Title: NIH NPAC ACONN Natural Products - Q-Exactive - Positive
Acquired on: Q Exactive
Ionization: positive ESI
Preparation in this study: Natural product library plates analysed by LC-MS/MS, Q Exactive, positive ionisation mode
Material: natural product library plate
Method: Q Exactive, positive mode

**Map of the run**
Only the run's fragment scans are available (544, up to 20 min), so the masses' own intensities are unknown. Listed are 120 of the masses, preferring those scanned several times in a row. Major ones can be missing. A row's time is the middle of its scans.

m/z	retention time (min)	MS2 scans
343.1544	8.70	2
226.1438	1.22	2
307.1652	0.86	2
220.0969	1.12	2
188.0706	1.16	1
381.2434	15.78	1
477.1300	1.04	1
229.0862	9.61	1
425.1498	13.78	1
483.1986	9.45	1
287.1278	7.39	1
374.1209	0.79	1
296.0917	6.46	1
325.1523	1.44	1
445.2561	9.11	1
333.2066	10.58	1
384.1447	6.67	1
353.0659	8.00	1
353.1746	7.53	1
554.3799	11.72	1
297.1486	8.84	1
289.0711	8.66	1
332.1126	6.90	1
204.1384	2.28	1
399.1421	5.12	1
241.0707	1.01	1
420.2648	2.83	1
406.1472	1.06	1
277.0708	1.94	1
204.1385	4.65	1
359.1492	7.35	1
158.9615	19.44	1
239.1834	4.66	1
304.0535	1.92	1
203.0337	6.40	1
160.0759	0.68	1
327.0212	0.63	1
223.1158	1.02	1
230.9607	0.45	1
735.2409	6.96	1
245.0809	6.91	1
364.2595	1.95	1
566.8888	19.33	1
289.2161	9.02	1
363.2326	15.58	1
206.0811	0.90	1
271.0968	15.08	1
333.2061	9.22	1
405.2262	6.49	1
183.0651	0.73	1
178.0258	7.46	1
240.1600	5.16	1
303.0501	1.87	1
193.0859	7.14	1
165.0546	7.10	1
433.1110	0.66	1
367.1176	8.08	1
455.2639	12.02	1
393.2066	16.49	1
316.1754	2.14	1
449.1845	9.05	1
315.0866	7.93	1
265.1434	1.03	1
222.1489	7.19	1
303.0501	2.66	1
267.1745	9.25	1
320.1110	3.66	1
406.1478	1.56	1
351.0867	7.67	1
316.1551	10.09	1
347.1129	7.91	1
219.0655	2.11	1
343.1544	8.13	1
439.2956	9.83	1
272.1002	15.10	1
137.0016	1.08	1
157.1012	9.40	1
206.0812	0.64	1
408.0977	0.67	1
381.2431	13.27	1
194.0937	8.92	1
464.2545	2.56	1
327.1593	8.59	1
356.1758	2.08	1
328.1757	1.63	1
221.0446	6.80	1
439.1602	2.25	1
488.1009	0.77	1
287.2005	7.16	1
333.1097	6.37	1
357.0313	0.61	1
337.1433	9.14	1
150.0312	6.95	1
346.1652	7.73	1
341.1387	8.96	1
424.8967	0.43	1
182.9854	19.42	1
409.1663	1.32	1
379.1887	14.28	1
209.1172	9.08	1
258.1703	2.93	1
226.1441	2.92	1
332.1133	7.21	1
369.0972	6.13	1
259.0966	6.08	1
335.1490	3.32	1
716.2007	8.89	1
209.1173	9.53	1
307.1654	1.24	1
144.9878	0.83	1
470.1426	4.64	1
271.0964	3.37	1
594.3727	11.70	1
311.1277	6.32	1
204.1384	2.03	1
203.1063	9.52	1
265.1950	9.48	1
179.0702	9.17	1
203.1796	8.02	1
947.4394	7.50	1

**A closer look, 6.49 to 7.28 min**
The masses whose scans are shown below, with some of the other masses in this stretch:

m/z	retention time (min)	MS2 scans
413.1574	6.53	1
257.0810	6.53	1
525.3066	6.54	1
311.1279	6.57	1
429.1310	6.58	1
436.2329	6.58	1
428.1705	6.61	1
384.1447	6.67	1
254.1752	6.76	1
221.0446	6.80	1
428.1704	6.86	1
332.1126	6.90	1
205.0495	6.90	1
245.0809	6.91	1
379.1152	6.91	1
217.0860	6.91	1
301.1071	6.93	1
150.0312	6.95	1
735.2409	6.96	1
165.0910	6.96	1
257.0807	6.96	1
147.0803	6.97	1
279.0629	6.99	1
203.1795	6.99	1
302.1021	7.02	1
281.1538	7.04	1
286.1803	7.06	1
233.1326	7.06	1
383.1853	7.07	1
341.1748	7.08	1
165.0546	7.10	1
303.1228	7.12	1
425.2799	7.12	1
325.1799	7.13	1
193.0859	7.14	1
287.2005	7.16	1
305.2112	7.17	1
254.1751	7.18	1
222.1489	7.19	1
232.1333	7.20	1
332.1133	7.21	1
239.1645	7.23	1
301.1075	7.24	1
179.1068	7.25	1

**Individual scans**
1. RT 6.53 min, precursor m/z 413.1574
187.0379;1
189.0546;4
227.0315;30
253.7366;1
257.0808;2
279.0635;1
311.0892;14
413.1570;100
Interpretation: C21H26NaO7+; most likely C21H26O7 as [M+Na]+. No structure assigned. Class: Coumarins and derivatives.
Peak assignments:
- 189.0546 C11H9O3+
- 227.0315 C11H8NaO4+
- 257.0808 C15H13O4+
- 311.0892 C16H16NaO5+
- 413.1570 C21H26NaO7+ (precursor)
Ranked candidates for C21H26O7 [M+Na]+:
- C=C(COC(=O)CC(C)C)C(O)C(OC)c1c(OC)ccc2ccc(=O)oc12, p=0.14
- something else, p=0.86

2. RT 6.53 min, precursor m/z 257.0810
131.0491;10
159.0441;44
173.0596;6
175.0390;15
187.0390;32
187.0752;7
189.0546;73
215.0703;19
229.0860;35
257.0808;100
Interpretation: Composition C15H13O4+; not identified further.
Peak assignments:
- 131.0491 C9H7O+
- 159.0441 C10H7O2+ (loss of C5H6O2)
- 173.0596 C11H9O2+ (loss of C4H4O2)
- 175.0390 C10H7O3+ (loss of C5H6O)
- 187.0390 C11H7O3+ (loss of C4H6O)
- 187.0752 C12H11O2+ (loss of C3H2O2)
- 189.0546 C11H9O3+ (loss of C4H4O)
- 215.0703 C13H11O3+ (loss of C2H2O)
- 229.0860 C14H13O3+ (loss of CO)
- 257.0808 C15H13O4+ (precursor)

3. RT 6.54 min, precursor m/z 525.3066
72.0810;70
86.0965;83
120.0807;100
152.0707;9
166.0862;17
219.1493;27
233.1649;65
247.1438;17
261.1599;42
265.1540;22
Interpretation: Composition C29H41N4O5+; not identified further.
Peak assignments:
- 72.0810 C4H10N+
- 86.0965 C5H12N+
- 120.0807 C8H10N+
- 152.0707 C8H10NO2+
- 166.0862 C9H12NO2+
- 219.1493 C13H19N2O+
- 233.1649 C14H21N2O+
- 247.1438 C14H19N2O2+
- 261.1599 C15H21N2O2+
- 265.1540 C14H21N2O3+

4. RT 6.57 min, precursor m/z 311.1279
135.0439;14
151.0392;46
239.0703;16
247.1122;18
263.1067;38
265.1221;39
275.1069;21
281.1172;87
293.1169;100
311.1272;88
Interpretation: C19H18O4, seen as [M+H]+. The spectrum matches 1,7,8-trihydroxy-3-methyl-2,3,4,7-tetrahydro-1H-benzo[a]anthracen-12-one, OC1c2ccc3c(c2C(=O)c2cccc(O)c21)C(O)CC(C)C3 (MSI level 2).
Peak assignments:
- 135.0439 C8H7O2+
- 151.0392 C8H7O3+
- 239.0703 C15H11O3+ (loss of C4H8O)
- 247.1122 C18H15O+ (loss of CH2O2 + H2O)
- 263.1067 C18H15O2+ (loss of CH4O2)
- 265.1221 C18H17O2+ (loss of CH2O2)
- 275.1069 C19H15O2+ (loss of 2 H2O)
- 281.1172 C18H17O3+ (loss of CH2O)
- 293.1169 C19H17O3+ (loss of H2O)
- 311.1272 C19H19O4+ (precursor)

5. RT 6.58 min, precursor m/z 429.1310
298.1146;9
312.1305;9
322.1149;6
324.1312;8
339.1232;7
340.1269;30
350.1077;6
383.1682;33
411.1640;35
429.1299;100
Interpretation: Comes out with scan 1, and together they fit one molecule, C21H26O7, as [M+Na]+ there and [M+K]+ here. That would make the ion C21H26KO7+.

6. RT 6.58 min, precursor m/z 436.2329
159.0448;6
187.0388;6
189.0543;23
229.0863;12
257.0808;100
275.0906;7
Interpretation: C23H34NO7+; most likely C23H30O7 as [M+NH4]+. No structure assigned. Some main peaks are unassigned, so the spectrum may be mixed.

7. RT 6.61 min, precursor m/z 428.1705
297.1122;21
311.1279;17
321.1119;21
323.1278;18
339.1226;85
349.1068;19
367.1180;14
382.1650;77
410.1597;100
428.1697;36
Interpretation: Composition C23H26NO7+; not identified further.
Peak assignments:
- 297.1122 C18H17O4+
- 311.1279 C19H19O4+
- 321.1119 C20H17O4+
- 323.1278 C20H19O4+
- 339.1226 C20H19O5+ (loss of C3H7NO2)
- 349.1068 C21H17O5+
- 367.1180 C21H19O6+ (loss of C2H7NO)
- 382.1650 C22H24NO5+ (loss of CH2O2)
- 410.1597 C23H24NO6+ (loss of H2O)
- 428.1697 C23H26NO7+ (precursor)

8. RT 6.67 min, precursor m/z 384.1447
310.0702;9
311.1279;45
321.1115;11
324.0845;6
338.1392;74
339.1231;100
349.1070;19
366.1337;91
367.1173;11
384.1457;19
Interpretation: Composition C21H22NO6+; not identified further.
Peak assignments:
- 310.0702 C17H12NO5+ (loss of C4H10O)
- 311.1279 C19H19O4+ (loss of C2H3NO2)
- 321.1115 C20H17O4+ (loss of CH5NO2)
- 338.1392 C20H20NO4+ (loss of CH2O2)
- 339.1231 C20H19O5+ (loss of CH3NO)
- 349.1070 C21H17O5+ (loss of H2O + NH3)
- 366.1337 C21H20NO5+ (loss of H2O)
- 367.1173 C21H19O6+ (loss of NH3)
- 384.1457 C21H22NO6+ (precursor)

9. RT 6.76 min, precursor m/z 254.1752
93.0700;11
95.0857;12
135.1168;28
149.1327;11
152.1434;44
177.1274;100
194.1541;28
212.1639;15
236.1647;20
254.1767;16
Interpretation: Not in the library, but it fragments like 3-acetamidoundeca-5,7-dienoic acid (CCCC=CC=CCC(CC(=O)O)NC(C)=O) offset by +14.0157 = +CH2. So [M+H]+ of C14H23NO3. Most simply one more CH2 (methylated form or homolog), position undetermined. The scaffold is a hypothesis.
Peak assignments:
- 93.0700 C7H9+
- 95.0857 C7H11+
- 135.1168 C10H15+
- 149.1327 C11H17+
- 152.1434 C10H18N+
- 177.1274 C12H17O+ (loss of C2H7NO2)
- 194.1541 C12H20NO+ (loss of C2H4O2)
- 212.1639 C12H22NO2+ (loss of C2H2O)
- 236.1647 C14H22NO2+ (loss of H2O)
- 254.1767 C14H24NO3+ (precursor)

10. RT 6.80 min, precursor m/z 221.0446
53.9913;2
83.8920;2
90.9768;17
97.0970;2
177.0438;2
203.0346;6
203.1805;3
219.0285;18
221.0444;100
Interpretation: C11H9O5+; most likely C11H8O5 as [M+H]+. No structure assigned.

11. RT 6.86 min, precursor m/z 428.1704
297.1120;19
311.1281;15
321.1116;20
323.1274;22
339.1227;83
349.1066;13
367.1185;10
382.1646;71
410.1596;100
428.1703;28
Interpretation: Composition C23H26NO7+; not identified further.
Peak assignments:
- 297.1120 C18H17O4+
- 311.1281 C19H19O4+
- 321.1116 C20H17O4+
- 323.1274 C20H19O4+
- 339.1227 C20H19O5+ (loss of C3H7NO2)
- 349.1066 C21H17O5+
- 367.1185 C21H19O6+ (loss of C2H7NO)
- 382.1646 C22H24NO5+ (loss of CH2O2)
- 410.1596 C23H24NO6+ (loss of H2O)
- 428.1703 C23H26NO7+ (precursor)

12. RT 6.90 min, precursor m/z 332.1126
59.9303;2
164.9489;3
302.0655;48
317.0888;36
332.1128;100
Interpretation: C17H18NO6+; most likely C17H17NO6 as [M+H]+. No structure assigned.
Peak assignments:
- 302.0655 C15H12NO6+ (loss of C2H6)
- 317.0888 C16H15NO6+•
- 332.1128 C17H18NO6+ (precursor)
Ranked candidates for C17H17NO6 [M+H]+:
- Citibrasine, COc1c(OC)c(OC)c2c(c1O)c(=O)c1cccc(O)c1n2C, p=0.40
- Atalafoline, COc1ccc2c(=O)c3c(O)c(OC)c(O)cc3n(C)c2c1OC, p=0.09
- 1,7-dihydroxy-2,3,4-trimethoxy-10-methylacridin-9-one, COc1c(OC)c(OC)c2c(c1O)c(=O)c1cc(O)ccc1n2C, p=0.06
- 1,6-dihydroxy-3,4,5-trimethoxy-10-methylacridin-9-one, COc1cc(O)c2c(=O)c3ccc(O)c(OC)c3n(C)c2c1OC, p=0.04
- something else, p=0.41

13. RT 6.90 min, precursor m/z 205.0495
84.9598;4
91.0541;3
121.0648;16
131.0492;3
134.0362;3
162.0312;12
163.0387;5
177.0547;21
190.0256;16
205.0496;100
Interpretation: Composition C11H9O4+; not identified further.
Peak assignments:
- 91.0541 C7H7+
- 121.0648 C8H9O+ (loss of C3O3)
- 131.0492 C9H7O+ (loss of C2H2O3)
- 134.0362 C8H6O2+•
- 162.0312 C9H6O3+•
- 163.0387 C9H7O3+ (loss of C2H2O)
- 177.0547 C10H9O3+ (loss of CO)
- 190.0256 C10H6O4+•
- 205.0496 C11H9O4+ (precursor)

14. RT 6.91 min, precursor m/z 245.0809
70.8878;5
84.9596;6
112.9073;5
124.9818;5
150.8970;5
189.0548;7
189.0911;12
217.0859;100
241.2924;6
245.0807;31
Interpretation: Composition C14H13O4+; not identified further.
Peak assignments:
- 189.0548 C11H9O3+ (loss of C3H4O)
- 189.0911 C12H13O2+ (loss of C2O2)
- 217.0859 C13H13O3+ (loss of CO)
- 245.0807 C14H13O4+ (precursor)
Ranked candidates for C14H12O4 [M+H]+:
- 2-acetyl-5,6-di(ethylidene)-1-benzofuran-4,7-dione, CC=C1C(=O)c2cc(C(C)=O)oc2C(=O)C1=CC, p=0.22
- CC1=c2oc(=O)c3c(C)c(C)c(=O)oc3c2=C1C, p=0.04
- C=Cc1oc2c(O)c(C)c(C=C)c(C=O)c2c1O, p=0.04
- something else, p=0.70

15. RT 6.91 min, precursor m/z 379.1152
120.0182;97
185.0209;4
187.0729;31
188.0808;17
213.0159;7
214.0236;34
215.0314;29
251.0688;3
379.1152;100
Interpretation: Putatively 8-methoxy-7-[(E)-3-methyl-4-(4-methyl-5-oxo-2H-furan-2-yl)but-2-enoxy]chromen-2-one (C20H20O6, [M+Na]+): COc1c(OCC=C(C)CC2C=C(C)C(=O)O2)ccc2ccc(=O)oc12.
Peak assignments:
- 187.0729 C10H12NaO2+
- 188.0808 C10H13NaO2+•
- 213.0159 C10H6NaO4+
- 214.0236 C10H7NaO4+•
- 215.0314 C10H8NaO4+
- 379.1152 C20H20NaO6+ (precursor)

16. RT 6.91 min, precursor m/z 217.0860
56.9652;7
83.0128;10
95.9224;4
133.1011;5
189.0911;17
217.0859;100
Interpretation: Ion formula probably C13H13O3+.
Peak assignments:
- 83.0128 C4H3O2+
- 133.1011 C10H13+ (loss of C3O3)
- 189.0911 C12H13O2+ (loss of CO)
- 217.0859 C13H13O3+ (precursor)
Ranked candidates for C13H12O3 [M+H]+:
- 7,7-dimethyl-3-methylidenecyclohepta[b]pyran-2,4-dione, C=C1C(=O)OC2=C(C=CC(C)(C)C=C2)C1=O, p=0.20
- something else, p=0.80

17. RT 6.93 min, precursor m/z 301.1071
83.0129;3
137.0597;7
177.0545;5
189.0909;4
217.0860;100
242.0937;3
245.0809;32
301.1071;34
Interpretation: [M+H]+ of C17H16O5. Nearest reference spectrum 3,9-dihydroxy-1,4,7,10-tetramethylbenzo[b][1,4]benzodioxepin-6-one, Cc1cc(O)c(C)c2c1Oc1c(C)c(O)cc(C)c1C(=O)O2; the fit is partial, so an isomer is as likely.
Peak assignments:
- 83.0129 C4H3O2+
- 177.0545 C10H9O3+
- 189.0909 C12H13O2+
- 217.0860 C13H13O3+ (loss of C4H4O2)
- 245.0809 C14H13O4+ (loss of C3H4O)
- 301.1071 C17H17O5+ (precursor)

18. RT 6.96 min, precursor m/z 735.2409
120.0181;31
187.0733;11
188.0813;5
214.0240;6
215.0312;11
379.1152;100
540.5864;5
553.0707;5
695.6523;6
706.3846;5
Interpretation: Appears at about the same time as scan 15, and together they fit one molecule, C20H20O6, as [M+Na]+ there and [2M+Na]+ here. So this ion is probably C40H40NaO12+.
Peak assignments:
- 187.0733 C10H12NaO2+
- 215.0312 C10H8NaO4+
- 379.1152 C20H20NaO6+

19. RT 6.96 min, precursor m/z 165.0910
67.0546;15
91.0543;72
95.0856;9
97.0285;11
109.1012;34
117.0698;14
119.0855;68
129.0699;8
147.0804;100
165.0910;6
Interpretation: Composition C10H13O2+; not identified further.
Peak assignments:
- 67.0546 C5H7+ (loss of C5H6O2)
- 91.0543 C7H7+ (loss of C3H6O2)
- 95.0856 C7H11+ (loss of C3H2O2)
- 97.0285 C5H5O2+ (loss of C5H8)
- 109.1012 C8H13+ (loss of C2O2)
- 117.0698 C9H9+ (loss of CH4O2)
- 119.0855 C9H11+ (loss of CH2O2)
- 129.0699 C10H9+ (loss of 2 H2O)
- 147.0804 C10H11O+ (loss of H2O)
- 165.0910 C10H13O2+ (precursor)

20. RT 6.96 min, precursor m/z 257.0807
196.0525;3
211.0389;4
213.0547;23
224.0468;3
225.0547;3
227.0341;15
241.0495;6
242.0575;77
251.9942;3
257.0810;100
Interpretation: C15H13O4+; most likely C15H12O4 as [M+H]+. No structure assigned.
Peak assignments:
- 211.0389 C13H7O3+ (loss of C2H6O)
- 213.0547 C13H9O3+ (loss of C2H4O)
- 225.0547 C14H9O3+ (loss of CH4O)
- 227.0341 C13H7O4+ (loss of C2H6)
- 241.0495 C14H9O4+ (loss of CH4)
- 242.0575 C14H10O4+•
- 257.0810 C15H13O4+ (precursor)
Ranked candidates for C15H12O4 [M+H]+:
- 3,4-dimethoxyxanthen-9-one, COc1ccc2c(=O)c3ccccc3oc2c1OC, p=0.14
- 1,2-dimethoxyxanthen-9-one, COc1ccc2oc3ccccc3c(=O)c2c1OC, p=0.04
- something else, p=0.82

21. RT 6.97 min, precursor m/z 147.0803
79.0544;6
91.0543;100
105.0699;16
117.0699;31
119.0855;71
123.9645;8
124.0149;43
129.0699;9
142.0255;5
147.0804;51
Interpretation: Composition C10H11O+; not identified further. May be an in-source fragment.
Peak assignments:
- 79.0544 C6H7+ (loss of C4H4O)
- 91.0543 C7H7+ (loss of C3H4O)
- 105.0699 C8H9+ (loss of C2H2O)
- 117.0699 C9H9+ (loss of CH2O)
- 119.0855 C9H11+ (loss of CO)
- 129.0699 C10H9+ (loss of H2O)
- 147.0804 C10H11O+ (precursor)

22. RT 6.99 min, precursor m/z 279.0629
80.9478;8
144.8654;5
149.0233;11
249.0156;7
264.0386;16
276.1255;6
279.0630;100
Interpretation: Ion formula probably C15H12NaO4+.
Peak assignments:
- 149.0233 C8H5O3+
- 264.0386 C14H9NaO4+•
- 279.0630 C15H12NaO4+ (precursor)
Ranked candidates for C15H12O4 [M+Na]+:
- 1,7-dimethoxyxanthone, COc1ccc2oc3cccc(OC)c3c(=O)c2c1, p=0.11
- 3,4-dimethoxyxanthen-9-one, COc1ccc2c(=O)c3ccccc3oc2c1OC, p=0.07
- 1,2-dimethoxyxanthen-9-one, COc1ccc2oc3ccccc3c(=O)c2c1OC, p=0.05
- COc1ccc2oc3c(OC)cccc3c(=O)c2c1, p=0.05
- something else, p=0.72

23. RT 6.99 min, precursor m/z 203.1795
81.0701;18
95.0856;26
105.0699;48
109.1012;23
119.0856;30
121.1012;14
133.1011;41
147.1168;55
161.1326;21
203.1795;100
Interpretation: Composition C15H23+; not identified further.
Peak assignments:
- 81.0701 C6H9+
- 95.0856 C7H11+
- 105.0699 C8H9+ (loss of C7H14)
- 109.1012 C8H13+ (loss of C7H10)
- 119.0856 C9H11+ (loss of C6H12)
- 121.1012 C9H13+ (loss of C6H10)
- 133.1011 C10H13+ (loss of C5H10)
- 147.1168 C11H15+ (loss of C4H8)
- 161.1326 C12H17+ (loss of C3H6)
- 203.1795 C15H23+ (precursor)

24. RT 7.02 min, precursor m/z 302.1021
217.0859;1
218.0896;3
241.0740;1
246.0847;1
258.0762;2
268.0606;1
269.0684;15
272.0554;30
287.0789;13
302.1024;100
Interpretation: C16H16NO5+; most likely C16H15NO5 as [M+H]+. No structure assigned. Class: Quinolines and derivatives.
Peak assignments:
- 258.0762 C14H12NO4+ (loss of C2H4O)
- 269.0684 C15H11NO4+•
- 272.0554 C14H10NO5+ (loss of C2H6)
- 287.0789 C15H13NO5+•
- 302.1024 C16H16NO5+ (precursor)
Ranked candidates for C16H15NO5 [M+H]+:
- Citrusinine I, COc1cc(O)c2c(=O)c3cccc(O)c3n(C)c2c1OC, p=0.35
- Citpressine I, COc1cc(O)c2c(=O)c3ccc(O)c(OC)c3n(C)c2c1, p=0.06
- something else, p=0.59

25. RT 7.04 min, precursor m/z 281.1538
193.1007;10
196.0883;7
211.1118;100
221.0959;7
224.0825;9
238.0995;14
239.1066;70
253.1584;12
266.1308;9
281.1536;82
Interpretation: Composition C19H21O2+; not identified further.
Peak assignments:
- 193.1007 C15H13+ (loss of C4H8O2)
- 211.1118 C15H15O+ (loss of C4H6O)
- 221.0959 C16H13O+ (loss of C3H8O)
- 238.0995 C16H14O2+•
- 239.1066 C16H15O2+ (loss of C3H6)
- 253.1584 C18H21O+ (loss of CO)
- 281.1536 C19H21O2+ (precursor)

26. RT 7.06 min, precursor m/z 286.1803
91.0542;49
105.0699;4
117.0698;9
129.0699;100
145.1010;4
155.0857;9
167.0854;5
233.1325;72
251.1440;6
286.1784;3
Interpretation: Composition C18H24NO2+; not identified further.
Peak assignments:
- 91.0542 C7H7+
- 105.0699 C8H9+
- 117.0698 C9H9+
- 129.0699 C10H9+
- 155.0857 C12H11+
- 167.0854 C13H11+
- 233.1325 C18H17+ (loss of 2 H2O + NH3)
- 251.1440 C18H19O+ (loss of H2O + NH3)
- 286.1784 C18H24NO2+ (precursor)
Ranked candidates for C18H20O2 [M+NH4]+:
- 3,6-diphenylcyclohexane-1,2-diol, OC1C(c2ccccc2)CCC(c2ccccc2)C1O, p=0.19
- something else, p=0.81

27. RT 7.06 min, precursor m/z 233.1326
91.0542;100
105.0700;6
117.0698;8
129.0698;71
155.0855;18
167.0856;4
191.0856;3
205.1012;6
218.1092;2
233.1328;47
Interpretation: Composition C18H17+; not identified further.
Peak assignments:
- 91.0542 C7H7+
- 105.0700 C8H9+
- 117.0698 C9H9+
- 129.0698 C10H9+
- 155.0855 C12H11+ (loss of C6H6)
- 205.1012 C16H13+ (loss of C2H4)
- 233.1328 C18H17+ (precursor)

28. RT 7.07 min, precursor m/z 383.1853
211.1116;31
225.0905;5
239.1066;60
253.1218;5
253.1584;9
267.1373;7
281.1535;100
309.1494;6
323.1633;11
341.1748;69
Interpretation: Composition C23H27O5+; not identified further.
Peak assignments:
- 211.1116 C15H15O+
- 225.0905 C15H13O2+
- 239.1066 C16H15O2+
- 253.1218 C17H17O2+
- 253.1584 C18H21O+
- 267.1373 C18H19O2+
- 281.1535 C19H21O2+
- 309.1494 C20H21O3+ (loss of C3H6O2)
- 323.1633 C21H23O3+ (loss of C2H4O2)
- 341.1748 C21H25O4+ (loss of C2H2O)
Ranked candidates for C23H30O7 [M+H-2H2O]+:
- COC(=O)C1(C)CCC(=O)C2(C)c3c(O)cc(C(C)C)cc3C(O)C(OC(C)=O)C12, p=0.27
- something else, p=0.73

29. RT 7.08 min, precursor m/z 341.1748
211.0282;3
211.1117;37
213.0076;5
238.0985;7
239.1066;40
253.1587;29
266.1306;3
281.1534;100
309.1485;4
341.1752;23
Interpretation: Composition C21H25O4+; not identified further.
Peak assignments:
- 211.1117 C15H15O+
- 239.1066 C16H15O2+
- 253.1587 C18H21O+ (loss of C3H4O3)
- 281.1534 C19H21O2+ (loss of C2H4O2)
- 341.1752 C21H25O4+ (precursor)

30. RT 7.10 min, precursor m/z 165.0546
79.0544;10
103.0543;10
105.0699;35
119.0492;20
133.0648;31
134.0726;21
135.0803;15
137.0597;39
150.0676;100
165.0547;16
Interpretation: Composition C9H9O3+; not identified further.

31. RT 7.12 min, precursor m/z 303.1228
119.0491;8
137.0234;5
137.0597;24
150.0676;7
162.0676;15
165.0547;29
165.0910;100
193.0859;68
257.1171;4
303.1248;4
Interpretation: C17H19O5+; most likely C17H18O5 as [M+H]+. No structure assigned.
Peak assignments:
- 119.0491 C8H7O+
- 137.0234 C7H5O3+
- 137.0597 C8H9O2+
- 162.0676 C10H10O2+•
- 165.0547 C9H9O3+
- 165.0910 C10H13O2+
- 193.0859 C11H13O3+
- 303.1248 C17H19O5+ (precursor)
Ranked candidates for C17H18O5 [M+H]+:
- 1-(2,4-dihydroxyphenyl)-2-(3,5-dimethoxyphenyl)propan-1-one, COc1cc(OC)cc(C(C)C(=O)c2ccc(O)cc2O)c1, p=0.16
- COc1ccc(C(C)C(=O)c2ccc(O)cc2O)cc1OC (in silico), p=0.05
- something else, p=0.79

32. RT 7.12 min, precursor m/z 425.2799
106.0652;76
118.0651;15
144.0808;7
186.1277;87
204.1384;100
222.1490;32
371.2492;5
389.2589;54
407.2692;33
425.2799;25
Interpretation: C26H37N2O3+; most likely C26H36N2O3 as [M+H]+. No structure assigned.
Peak assignments:
- 106.0652 C7H8N+
- 118.0651 C8H8N+
- 144.0808 C10H10N+
- 186.1277 C13H16N+
- 204.1384 C13H18NO+
- 222.1490 C13H20NO2+
- 371.2492 C26H31N2+ (loss of 3 H2O)
- 389.2589 C26H33N2O+ (loss of 2 H2O)
- 407.2692 C26H35N2O2+ (loss of H2O)
- 425.2799 C26H37N2O3+ (precursor)

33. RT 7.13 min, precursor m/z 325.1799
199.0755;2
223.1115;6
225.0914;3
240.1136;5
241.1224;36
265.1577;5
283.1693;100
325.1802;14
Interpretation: Composition C21H25O3+; not identified further.
Peak assignments:
- 223.1115 C16H15O+
- 241.1224 C16H17O2+ (loss of C5H8O)
- 265.1577 C19H21O+ (loss of C2H4O2)
- 283.1693 C19H23O2+ (loss of C2H2O)
- 325.1802 C21H25O3+ (precursor)

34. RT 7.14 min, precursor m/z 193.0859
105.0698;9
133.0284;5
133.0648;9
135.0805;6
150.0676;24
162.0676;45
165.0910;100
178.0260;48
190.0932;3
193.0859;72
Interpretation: Composition C11H13O3+; not identified further.
Peak assignments:
- 105.0698 C8H9+ (loss of C3H4O3)
- 133.0284 C8H5O2+ (loss of C3H8O)
- 133.0648 C9H9O+ (loss of C2H4O2)
- 135.0805 C9H11O+ (loss of C2H2O2)
- 150.0676 C9H10O2+•
- 162.0676 C10H10O2+•
- 165.0910 C10H13O2+ (loss of CO)
- 193.0859 C11H13O3+ (precursor)

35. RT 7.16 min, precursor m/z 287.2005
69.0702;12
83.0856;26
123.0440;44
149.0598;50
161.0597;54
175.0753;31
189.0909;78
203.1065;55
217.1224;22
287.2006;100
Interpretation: Composition C19H27O2+; not identified further.
Peak assignments:
- 69.0702 C5H9+
- 83.0856 C6H11+
- 123.0440 C7H7O2+
- 149.0598 C9H9O2+
- 161.0597 C10H9O2+
- 175.0753 C11H11O2+
- 189.0909 C12H13O2+ (loss of C7H14)
- 203.1065 C13H15O2+ (loss of C6H12)
- 217.1224 C14H17O2+ (loss of C5H10)
- 287.2006 C19H27O2+ (precursor)

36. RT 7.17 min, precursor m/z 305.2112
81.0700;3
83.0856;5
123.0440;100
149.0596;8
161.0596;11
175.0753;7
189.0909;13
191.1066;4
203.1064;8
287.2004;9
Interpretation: Composition C19H29O3+; not identified further.
Peak assignments:
- 83.0856 C6H11+
- 123.0440 C7H7O2+
- 149.0596 C9H9O2+
- 161.0596 C10H9O2+
- 175.0753 C11H11O2+
- 189.0909 C12H13O2+
- 191.1066 C12H15O2+
- 203.1064 C13H15O2+
- 287.2004 C19H27O2+ (loss of H2O)

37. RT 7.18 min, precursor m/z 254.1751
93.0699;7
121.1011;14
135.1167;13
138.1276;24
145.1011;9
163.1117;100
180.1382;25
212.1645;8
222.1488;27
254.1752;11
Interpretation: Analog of 3-acetamidoundeca-5,7-dienoic acid (CCCC=CC=CCC(CC(=O)O)NC(C)=O); mass difference +14.0157, +CH2. Formula C14H23NO3, [M+H]+. Most simply one more CH2 (methylated form or homolog), position undetermined. Treat the relationship as a lead only.
Peak assignments:
- 93.0699 C7H9+
- 121.1011 C9H13+
- 135.1167 C10H15+
- 138.1276 C9H16N+
- 145.1011 C11H13+
- 163.1117 C11H15O+ (loss of C3H9NO2)
- 180.1382 C11H18NO+ (loss of C3H6O2)
- 212.1645 C12H22NO2+ (loss of C2H2O)
- 222.1488 C13H20NO2+ (loss of CH4O)
- 254.1752 C14H24NO3+ (precursor)

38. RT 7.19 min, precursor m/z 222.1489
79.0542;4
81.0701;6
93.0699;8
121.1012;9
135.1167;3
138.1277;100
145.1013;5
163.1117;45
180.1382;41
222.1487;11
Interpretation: Composition C13H20NO2+; not identified further.
Peak assignments:
- 79.0542 C6H7+
- 81.0701 C6H9+
- 93.0699 C7H9+
- 121.1012 C9H13+
- 138.1277 C9H16N+ (loss of C4H4O2)
- 145.1013 C11H13+ (loss of C2H7NO2)
- 163.1117 C11H15O+ (loss of C2H5NO)
- 180.1382 C11H18NO+ (loss of C2H2O)
- 222.1487 C13H20NO2+ (precursor)

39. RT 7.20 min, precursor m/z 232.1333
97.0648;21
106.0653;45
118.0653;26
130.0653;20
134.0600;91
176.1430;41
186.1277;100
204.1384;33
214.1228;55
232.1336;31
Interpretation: Composition C14H18NO2+; not identified further.
Peak assignments:
- 97.0648 C6H9O+
- 106.0653 C7H8N+
- 118.0653 C8H8N+
- 130.0653 C9H8N+
- 134.0600 C8H8NO+ (loss of C6H10O)
- 176.1430 C12H18N+ (loss of C2O2)
- 186.1277 C13H16N+ (loss of CH2O2)
- 204.1384 C13H18NO+ (loss of CO)
- 214.1228 C14H16NO+ (loss of H2O)
- 232.1336 C14H18NO2+ (precursor)

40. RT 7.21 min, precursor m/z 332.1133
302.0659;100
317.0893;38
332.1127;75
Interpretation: C17H18NO6+; most likely C17H17NO6 as [M+H]+. No structure assigned.
Peak assignments:
- 302.0659 C15H12NO6+ (loss of C2H6)
- 317.0893 C16H15NO6+•
- 332.1127 C17H18NO6+ (precursor)
Ranked candidates for C17H17NO6 [M+H]+:
- Citibrasine, COc1c(OC)c(OC)c2c(c1O)c(=O)c1cccc(O)c1n2C, p=0.33
- Atalafoline, COc1ccc2c(=O)c3c(O)c(OC)c(O)cc3n(C)c2c1OC, p=0.05
- 1,7-dihydroxy-2,3,4-trimethoxy-10-methylacridin-9-one, COc1c(OC)c(OC)c2c(c1O)c(=O)c1cc(O)ccc1n2C, p=0.04
- something else, p=0.58

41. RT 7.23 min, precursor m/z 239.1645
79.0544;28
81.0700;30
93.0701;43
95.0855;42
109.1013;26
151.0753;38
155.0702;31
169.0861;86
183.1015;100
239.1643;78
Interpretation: Composition C14H23O3+; not identified further.
Peak assignments:
- 79.0544 C6H7+
- 81.0700 C6H9+
- 93.0701 C7H9+
- 95.0855 C7H11+
- 109.1013 C8H13+
- 151.0753 C9H11O2+ (loss of C5H12O)
- 155.0702 C8H11O3+ (loss of C6H12)
- 169.0861 C9H13O3+ (loss of C5H10)
- 183.1015 C10H15O3+ (loss of C4H8)
- 239.1643 C14H23O3+ (precursor)

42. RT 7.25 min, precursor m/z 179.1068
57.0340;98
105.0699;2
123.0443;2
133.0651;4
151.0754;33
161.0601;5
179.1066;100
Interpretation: Composition C11H15O2+; not identified further.
Peak assignments:
- 57.0340 C3H5O+
- 133.0651 C9H9O+ (loss of C2H6O)
- 151.0754 C9H11O2+ (loss of C2H4)
- 179.1066 C11H15O2+ (precursor)

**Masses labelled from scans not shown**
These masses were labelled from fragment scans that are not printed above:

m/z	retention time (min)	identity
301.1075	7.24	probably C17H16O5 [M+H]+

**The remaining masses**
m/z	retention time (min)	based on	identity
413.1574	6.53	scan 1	probably C21H26O7 [M+Na]+
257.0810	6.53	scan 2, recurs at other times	C15H13O4+ (perhaps background, or a peak's tail)
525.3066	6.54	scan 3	C29H41N4O5+
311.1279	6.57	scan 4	putatively 1,7,8-trihydroxy-3-methyl-2,3,4,7-tetrahydro-1H-benzo[a]anthracen-12-one, C19H18O4 [M+H]+
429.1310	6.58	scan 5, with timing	probably [M+K]+ of the molecule that gives 413.1574 (C21H26O7)
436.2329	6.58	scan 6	probably C23H30O7 [M+NH4]+ (the spectrum may be mixed)
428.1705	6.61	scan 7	C23H26NO7+
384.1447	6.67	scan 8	C21H22NO6+
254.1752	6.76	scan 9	probably C14H23NO3 [M+H]+
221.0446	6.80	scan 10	probably C11H8O5 [M+H]+
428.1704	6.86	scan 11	C23H26NO7+
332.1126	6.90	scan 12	probably C17H17NO6 [M+H]+
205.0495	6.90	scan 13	C11H9O4+
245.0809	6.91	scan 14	C14H13O4+
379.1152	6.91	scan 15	putatively 8-methoxy-7-[(E)-3-methyl-4-(4-methyl-5-oxo-2H-furan-2-yl)but-2-enoxy]chromen-2-one, C20H20O6 [M+Na]+
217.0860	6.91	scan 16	tentatively C13H13O3+
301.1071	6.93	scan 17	tentatively 3,9-dihydroxy-1,4,7,10-tetramethylbenzo[b][1,4]benzodioxepin-6-one or an isomer, C17H16O5 [M+H]+
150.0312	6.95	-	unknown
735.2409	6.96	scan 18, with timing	probably [2M+Na]+ of the molecule that gives 379.1152 (C20H20O6)
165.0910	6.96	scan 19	C10H13O2+
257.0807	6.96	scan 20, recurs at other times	probably C15H12O4 [M+H]+ (perhaps background, or a peak's tail)
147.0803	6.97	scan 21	C10H11O+
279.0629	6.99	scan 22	tentatively C15H12NaO4+
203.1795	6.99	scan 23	C15H23+
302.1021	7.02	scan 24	probably C16H15NO5 [M+H]+
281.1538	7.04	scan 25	C19H21O2+
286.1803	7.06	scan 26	C18H24NO2+
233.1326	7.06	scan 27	C18H17+
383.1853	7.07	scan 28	C23H27O5+
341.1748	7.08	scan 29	C21H25O4+
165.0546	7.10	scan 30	probably C9H9O3+
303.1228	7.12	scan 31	probably C17H18O5 [M+H]+
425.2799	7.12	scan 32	probably C26H36N2O3 [M+H]+
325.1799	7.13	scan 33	C21H25O3+
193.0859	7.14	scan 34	C11H13O3+
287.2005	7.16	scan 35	C19H27O2+
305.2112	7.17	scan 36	C19H29O3+
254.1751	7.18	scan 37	probably C14H23NO3 [M+H]+
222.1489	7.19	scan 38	C13H20NO2+
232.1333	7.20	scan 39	C14H18NO2+
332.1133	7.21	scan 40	probably C17H17NO6 [M+H]+
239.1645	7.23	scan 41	C14H23O3+
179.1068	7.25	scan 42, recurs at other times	C11H15O2+ (perhaps background, or a peak's tail)

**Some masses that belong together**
- At 6.53 min, 2 masses probably come from one molecule, C21H26O7: 413.1574 [M+Na]+ and 429.1310 [M+K]+.
- At 6.91 min, 2 masses probably come from one molecule, putatively 8-methoxy-7-[(E)-3-methyl-4-(4-methyl-5-oxo-2H-furan-2-yl)but-2-enoxy]chromen-2-one (C20H20O6): 379.1152 [M+Na]+ and 735.2409 [2M+Na]+.